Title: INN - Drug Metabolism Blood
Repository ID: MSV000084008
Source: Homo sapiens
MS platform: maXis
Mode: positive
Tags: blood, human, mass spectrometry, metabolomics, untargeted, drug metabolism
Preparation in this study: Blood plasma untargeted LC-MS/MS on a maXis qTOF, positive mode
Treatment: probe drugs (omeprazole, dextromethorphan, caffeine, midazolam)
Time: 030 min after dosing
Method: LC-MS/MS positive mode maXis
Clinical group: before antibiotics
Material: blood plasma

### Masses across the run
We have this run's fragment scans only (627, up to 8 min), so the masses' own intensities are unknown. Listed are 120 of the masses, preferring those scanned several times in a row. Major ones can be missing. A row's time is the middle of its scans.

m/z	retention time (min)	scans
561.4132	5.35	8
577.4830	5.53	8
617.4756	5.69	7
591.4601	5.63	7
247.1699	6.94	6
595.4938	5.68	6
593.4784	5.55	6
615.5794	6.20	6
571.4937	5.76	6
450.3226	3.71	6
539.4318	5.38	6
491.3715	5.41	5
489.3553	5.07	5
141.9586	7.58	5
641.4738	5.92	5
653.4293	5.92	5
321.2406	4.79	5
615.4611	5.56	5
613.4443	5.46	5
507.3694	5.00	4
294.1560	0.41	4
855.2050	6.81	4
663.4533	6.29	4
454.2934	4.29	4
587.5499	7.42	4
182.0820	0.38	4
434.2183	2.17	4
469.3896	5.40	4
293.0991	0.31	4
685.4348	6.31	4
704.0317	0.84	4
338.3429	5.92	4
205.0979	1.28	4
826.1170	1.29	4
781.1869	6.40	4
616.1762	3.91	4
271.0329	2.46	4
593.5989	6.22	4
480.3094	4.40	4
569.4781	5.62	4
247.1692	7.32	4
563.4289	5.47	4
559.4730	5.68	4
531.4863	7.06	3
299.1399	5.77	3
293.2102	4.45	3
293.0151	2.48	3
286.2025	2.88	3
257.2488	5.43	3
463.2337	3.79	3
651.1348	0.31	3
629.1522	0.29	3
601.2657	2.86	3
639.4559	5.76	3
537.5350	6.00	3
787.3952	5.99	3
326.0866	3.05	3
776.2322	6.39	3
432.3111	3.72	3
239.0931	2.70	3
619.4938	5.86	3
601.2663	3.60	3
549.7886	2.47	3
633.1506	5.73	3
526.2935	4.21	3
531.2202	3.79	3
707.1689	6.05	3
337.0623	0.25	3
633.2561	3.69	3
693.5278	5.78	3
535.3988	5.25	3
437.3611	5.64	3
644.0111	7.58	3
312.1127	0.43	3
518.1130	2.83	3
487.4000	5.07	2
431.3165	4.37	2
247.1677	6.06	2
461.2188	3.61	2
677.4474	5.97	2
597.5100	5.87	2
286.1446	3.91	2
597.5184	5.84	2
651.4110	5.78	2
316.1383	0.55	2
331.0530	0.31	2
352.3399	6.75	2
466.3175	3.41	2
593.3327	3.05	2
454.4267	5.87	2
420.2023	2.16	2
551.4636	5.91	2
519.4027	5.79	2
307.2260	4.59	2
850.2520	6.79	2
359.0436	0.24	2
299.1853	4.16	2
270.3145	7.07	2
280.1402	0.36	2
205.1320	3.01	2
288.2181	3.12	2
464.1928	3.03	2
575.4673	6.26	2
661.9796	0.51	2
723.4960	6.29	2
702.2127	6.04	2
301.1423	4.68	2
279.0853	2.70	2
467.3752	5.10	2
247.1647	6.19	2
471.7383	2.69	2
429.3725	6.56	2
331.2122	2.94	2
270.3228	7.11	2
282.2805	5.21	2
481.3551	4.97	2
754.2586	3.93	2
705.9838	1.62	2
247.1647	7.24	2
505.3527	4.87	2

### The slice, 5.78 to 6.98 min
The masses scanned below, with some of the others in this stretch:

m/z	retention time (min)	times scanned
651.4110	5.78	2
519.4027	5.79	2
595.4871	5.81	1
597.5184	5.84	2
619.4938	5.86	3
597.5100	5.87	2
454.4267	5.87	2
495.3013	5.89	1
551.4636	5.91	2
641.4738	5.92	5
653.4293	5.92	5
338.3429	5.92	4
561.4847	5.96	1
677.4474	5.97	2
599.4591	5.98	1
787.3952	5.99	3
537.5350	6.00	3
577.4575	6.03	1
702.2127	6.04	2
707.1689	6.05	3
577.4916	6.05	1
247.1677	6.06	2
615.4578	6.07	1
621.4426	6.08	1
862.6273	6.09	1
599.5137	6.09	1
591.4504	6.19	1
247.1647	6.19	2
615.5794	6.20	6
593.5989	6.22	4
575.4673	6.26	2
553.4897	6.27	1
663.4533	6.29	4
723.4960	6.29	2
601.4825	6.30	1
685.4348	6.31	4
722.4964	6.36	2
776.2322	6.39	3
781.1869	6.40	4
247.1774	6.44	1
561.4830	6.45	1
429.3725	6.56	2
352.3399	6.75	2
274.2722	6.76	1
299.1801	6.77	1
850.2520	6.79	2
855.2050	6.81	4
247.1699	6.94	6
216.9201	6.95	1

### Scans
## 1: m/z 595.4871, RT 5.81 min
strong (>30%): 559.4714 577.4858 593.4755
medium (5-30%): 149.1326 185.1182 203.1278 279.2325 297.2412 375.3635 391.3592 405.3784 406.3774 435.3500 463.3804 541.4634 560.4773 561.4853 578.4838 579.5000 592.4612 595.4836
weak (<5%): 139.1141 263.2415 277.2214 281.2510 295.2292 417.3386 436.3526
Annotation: Tentative composition C36H67O6+. (p = 0.76).
Peak assignments:
577.4858: C36H65O5+ loss of H2O
559.4714: C36H63O4+ loss of 2 H2O
541.4634: C36H61O3+ loss of 3 H2O
463.3804: C29H51O4+ loss of C7H16O2
435.3500: C27H47O4+ loss of C9H20O2
391.3592: C26H47O2+
375.3635: C26H47O+
297.2412: C18H33O3+
279.2325: C18H31O2+
203.1278: C10H19O4+
185.1182: C10H17O3+
149.1326: C11H17+

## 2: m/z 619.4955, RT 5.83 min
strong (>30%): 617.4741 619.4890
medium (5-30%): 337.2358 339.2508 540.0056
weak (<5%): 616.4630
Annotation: Tentative composition C36H68NaO6+. This ion alone may not settle the call.

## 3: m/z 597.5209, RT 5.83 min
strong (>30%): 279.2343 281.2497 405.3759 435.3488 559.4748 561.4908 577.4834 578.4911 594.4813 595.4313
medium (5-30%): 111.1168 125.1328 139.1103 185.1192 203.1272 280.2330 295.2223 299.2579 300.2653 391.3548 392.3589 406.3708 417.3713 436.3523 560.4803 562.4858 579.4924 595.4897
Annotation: Precursor loses H2O + NH3 to 562.4858. By mass alone: 125.1328 C9H17+, 111.1168 C8H15+. No confident formula. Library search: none.

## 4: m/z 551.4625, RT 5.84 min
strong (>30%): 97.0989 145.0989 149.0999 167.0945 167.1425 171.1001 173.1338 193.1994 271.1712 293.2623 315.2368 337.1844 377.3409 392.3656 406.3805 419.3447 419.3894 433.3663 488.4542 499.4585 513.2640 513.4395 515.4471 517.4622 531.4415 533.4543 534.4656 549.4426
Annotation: Tentative composition C34H63O5+. A better scan would help confirm this.

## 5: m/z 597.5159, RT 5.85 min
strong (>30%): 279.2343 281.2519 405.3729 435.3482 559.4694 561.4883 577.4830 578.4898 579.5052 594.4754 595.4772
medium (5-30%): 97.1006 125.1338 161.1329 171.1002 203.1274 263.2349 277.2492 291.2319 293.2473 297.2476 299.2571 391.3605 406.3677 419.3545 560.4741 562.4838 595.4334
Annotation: Tentative composition C36H69O6+. A better scan would help confirm this. (p = 0.70).
Peak assignments:
579.5052: C36H67O5+ loss of H2O
561.4883: C36H65O4+ loss of 2 H2O
405.3729: C27H49O2+ loss of C9H20O4
391.3605: C26H47O2+
299.2571: C18H35O3+
293.2473: C19H33O2+
291.2319: C19H31O2+
279.2343: C18H31O2+
263.2349: C18H31O+
203.1274: C10H19O4+
171.1002: C9H15O3+
161.1329: C12H17+
125.1338: C9H17+
97.1006: C7H13+

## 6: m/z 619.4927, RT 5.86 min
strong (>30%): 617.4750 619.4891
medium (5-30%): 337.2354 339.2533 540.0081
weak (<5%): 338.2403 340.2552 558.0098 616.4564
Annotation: Tentative composition C36H68NaO6+. This ion alone may not settle the call.

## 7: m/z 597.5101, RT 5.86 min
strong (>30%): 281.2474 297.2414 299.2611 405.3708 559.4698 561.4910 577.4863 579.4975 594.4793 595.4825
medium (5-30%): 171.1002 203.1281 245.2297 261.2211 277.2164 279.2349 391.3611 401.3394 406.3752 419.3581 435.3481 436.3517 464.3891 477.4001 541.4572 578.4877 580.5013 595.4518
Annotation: Tentative composition C36H69O6+.

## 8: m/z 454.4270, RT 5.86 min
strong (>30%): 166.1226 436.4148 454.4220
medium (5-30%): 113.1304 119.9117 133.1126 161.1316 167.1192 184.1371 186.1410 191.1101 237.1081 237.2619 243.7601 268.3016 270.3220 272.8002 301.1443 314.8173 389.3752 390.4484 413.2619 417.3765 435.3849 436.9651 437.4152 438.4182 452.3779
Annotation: Tentative composition C28H56NO3+. (p = 0.83).
Peak assignments:
454.4220: C28H56NO3+ (precursor)
436.4148: C28H54NO2+ loss of H2O
389.3752: C27H49O+
268.3016: C18H38N+ loss of C10H18O3
166.1226: C10H16NO+
161.1316: C12H17+

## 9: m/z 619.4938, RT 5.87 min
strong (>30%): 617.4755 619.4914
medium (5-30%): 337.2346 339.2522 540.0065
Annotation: Tentative composition C36H68NaO6+. This ion alone may not settle the call.

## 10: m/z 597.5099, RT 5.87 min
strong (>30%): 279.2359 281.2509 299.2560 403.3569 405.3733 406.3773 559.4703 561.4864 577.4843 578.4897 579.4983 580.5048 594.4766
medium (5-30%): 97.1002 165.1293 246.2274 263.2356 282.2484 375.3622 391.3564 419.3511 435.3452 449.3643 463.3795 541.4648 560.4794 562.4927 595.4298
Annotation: Tentative composition C36H69O6+. A better scan would help confirm this. (p = 0.71).
Peak assignments:
579.4983: C36H67O5+ loss of H2O
561.4864: C36H65O4+ loss of 2 H2O
405.3733: C27H49O2+ loss of C9H20O4
391.3564: C26H47O2+
375.3622: C26H47O+
299.2560: C18H35O3+
281.2509: C18H33O2+
263.2356: C18H31O+
165.1293: C11H17O+
97.1002: C7H13+

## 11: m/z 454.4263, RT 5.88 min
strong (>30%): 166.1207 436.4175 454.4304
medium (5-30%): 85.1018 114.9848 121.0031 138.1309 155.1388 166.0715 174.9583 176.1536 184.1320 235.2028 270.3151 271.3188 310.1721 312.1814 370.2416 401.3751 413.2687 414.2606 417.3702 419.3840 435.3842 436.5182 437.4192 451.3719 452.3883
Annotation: Tentative composition C28H56NO3+. (p = 0.82).
Peak assignments:
454.4304: C28H56NO3+ (precursor)
436.4175: C28H54NO2+ loss of H2O
419.3840: C28H51O2+ loss of H2O + NH3
401.3751: C28H49O+ loss of 2 H2O + NH3
270.3151: C18H40N+ loss of C10H16O3
184.1320: C10H18NO2+
166.1207: C10H16NO+
85.1018: C6H13+

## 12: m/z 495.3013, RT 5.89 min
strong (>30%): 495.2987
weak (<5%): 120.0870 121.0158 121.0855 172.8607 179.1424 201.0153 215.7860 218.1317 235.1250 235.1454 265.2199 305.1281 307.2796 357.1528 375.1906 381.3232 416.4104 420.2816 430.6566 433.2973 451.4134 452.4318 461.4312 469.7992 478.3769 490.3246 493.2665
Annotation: Tentative composition C29H45NaO3P+. This ion alone may not settle the call.

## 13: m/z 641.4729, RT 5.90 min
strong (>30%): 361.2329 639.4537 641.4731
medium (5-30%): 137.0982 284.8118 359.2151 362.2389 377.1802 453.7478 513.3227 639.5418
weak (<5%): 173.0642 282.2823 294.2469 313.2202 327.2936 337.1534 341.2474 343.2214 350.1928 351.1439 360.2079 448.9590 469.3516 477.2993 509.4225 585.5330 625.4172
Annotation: Tentative composition C40H65O6+. A better scan would help confirm this. Some main peaks are unassigned, so the spectrum may be mixed.

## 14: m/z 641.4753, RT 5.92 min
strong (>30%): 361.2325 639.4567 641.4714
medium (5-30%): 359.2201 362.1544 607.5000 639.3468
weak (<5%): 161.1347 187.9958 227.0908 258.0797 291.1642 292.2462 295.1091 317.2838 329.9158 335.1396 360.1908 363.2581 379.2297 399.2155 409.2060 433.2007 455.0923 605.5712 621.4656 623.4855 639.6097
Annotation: Tentative composition C40H65O6+. A better scan would help confirm this.

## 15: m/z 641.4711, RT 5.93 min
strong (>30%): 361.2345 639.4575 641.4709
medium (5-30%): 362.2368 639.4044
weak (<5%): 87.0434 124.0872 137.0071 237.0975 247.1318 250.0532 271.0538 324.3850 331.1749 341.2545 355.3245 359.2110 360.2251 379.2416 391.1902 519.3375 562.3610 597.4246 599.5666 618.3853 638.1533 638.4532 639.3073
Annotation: Tentative composition C40H65O6+. A better scan would help confirm this. (p = 0.67).
Peak assignments:
641.4709: C40H65O6+ (precursor)
361.2345: C22H33O4+
247.1318: C15H19O3+
137.0071: C3H5O6+
87.0434: C4H7O2+

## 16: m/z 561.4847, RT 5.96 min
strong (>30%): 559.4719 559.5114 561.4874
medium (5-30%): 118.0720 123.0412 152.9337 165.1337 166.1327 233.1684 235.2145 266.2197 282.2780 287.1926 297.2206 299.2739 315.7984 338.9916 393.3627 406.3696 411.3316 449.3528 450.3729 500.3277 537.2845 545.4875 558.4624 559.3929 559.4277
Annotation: Tentative composition C36H65O4+. A better scan would help confirm this.

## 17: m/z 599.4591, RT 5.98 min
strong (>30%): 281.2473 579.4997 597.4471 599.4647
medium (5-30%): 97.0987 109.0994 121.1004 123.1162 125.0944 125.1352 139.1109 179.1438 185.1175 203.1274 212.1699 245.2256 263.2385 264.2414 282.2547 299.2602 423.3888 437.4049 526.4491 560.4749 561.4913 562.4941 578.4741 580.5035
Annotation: Tentative composition C36H64NaO5+. This ion alone may not settle the call.

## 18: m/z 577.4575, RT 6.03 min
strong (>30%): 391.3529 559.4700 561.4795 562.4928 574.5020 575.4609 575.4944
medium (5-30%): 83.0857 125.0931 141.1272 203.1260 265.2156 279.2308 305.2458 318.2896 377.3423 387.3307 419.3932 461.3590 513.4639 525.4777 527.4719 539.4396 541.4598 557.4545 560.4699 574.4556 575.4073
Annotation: Precursor loses HF to 557.4545. By mass alone: 83.0857 C6H11+. No confident formula. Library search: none.

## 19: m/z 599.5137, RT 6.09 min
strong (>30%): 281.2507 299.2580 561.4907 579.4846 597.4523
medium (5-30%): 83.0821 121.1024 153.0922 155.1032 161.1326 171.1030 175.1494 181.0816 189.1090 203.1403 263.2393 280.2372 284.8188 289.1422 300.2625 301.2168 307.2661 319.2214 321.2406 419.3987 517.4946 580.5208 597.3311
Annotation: By mass alone: 121.1024 C9H13+. No confident formula. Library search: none.

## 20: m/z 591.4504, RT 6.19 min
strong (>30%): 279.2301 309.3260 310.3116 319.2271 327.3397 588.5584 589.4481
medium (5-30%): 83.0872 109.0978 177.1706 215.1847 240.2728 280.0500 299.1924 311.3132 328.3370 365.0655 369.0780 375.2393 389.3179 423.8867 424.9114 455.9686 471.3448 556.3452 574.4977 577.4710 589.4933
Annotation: By mass alone: 83.0872 C6H11+. No confident formula. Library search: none.

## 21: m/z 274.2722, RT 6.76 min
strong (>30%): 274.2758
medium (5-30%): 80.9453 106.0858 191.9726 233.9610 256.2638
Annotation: Tentative composition C16H36NO2+. A better scan would help confirm this.

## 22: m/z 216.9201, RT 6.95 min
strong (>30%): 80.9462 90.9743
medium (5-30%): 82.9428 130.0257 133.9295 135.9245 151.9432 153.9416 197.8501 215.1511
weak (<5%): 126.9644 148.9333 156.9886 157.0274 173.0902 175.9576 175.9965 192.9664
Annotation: Probably not a sample metabolite as such: salt cluster ion, C2O2ClF3Na3+. (p = 0.97)

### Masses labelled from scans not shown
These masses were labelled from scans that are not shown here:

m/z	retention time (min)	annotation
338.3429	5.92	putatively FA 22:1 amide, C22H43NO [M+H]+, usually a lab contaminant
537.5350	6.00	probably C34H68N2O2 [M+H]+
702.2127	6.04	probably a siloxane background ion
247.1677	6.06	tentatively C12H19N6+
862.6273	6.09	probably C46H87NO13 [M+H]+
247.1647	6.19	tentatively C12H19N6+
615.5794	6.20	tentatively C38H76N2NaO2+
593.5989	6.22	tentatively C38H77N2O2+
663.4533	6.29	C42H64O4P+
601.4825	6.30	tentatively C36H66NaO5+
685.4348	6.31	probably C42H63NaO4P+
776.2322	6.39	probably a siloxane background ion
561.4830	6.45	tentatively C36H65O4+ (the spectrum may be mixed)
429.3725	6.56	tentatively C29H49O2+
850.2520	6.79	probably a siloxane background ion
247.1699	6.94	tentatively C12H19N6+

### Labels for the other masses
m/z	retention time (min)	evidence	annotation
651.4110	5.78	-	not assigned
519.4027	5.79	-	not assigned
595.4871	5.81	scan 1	tentatively C36H67O6+
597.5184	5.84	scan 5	tentatively C36H69O6+
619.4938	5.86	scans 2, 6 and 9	tentatively C36H68NaO6+
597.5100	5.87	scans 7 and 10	tentatively C36H69O6+
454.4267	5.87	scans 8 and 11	tentatively C28H56NO3+
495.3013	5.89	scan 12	tentatively C29H45NaO3P+
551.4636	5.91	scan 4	tentatively C34H63O5+
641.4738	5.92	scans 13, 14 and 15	tentatively C40H65O6+ (the spectrum may be mixed)
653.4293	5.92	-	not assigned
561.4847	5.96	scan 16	tentatively C36H65O4+
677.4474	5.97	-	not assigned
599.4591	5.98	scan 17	tentatively C36H64NaO5+
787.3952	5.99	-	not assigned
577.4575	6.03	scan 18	not assigned
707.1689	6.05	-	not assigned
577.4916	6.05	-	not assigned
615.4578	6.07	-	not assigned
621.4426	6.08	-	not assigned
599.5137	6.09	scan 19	not assigned
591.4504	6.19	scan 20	not assigned
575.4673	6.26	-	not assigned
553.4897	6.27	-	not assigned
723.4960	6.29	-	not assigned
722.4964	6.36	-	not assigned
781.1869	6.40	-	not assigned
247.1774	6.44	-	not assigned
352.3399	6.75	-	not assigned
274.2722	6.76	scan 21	tentatively C16H36NO2+
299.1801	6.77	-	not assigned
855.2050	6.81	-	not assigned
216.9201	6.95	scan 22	probably a salt cluster ion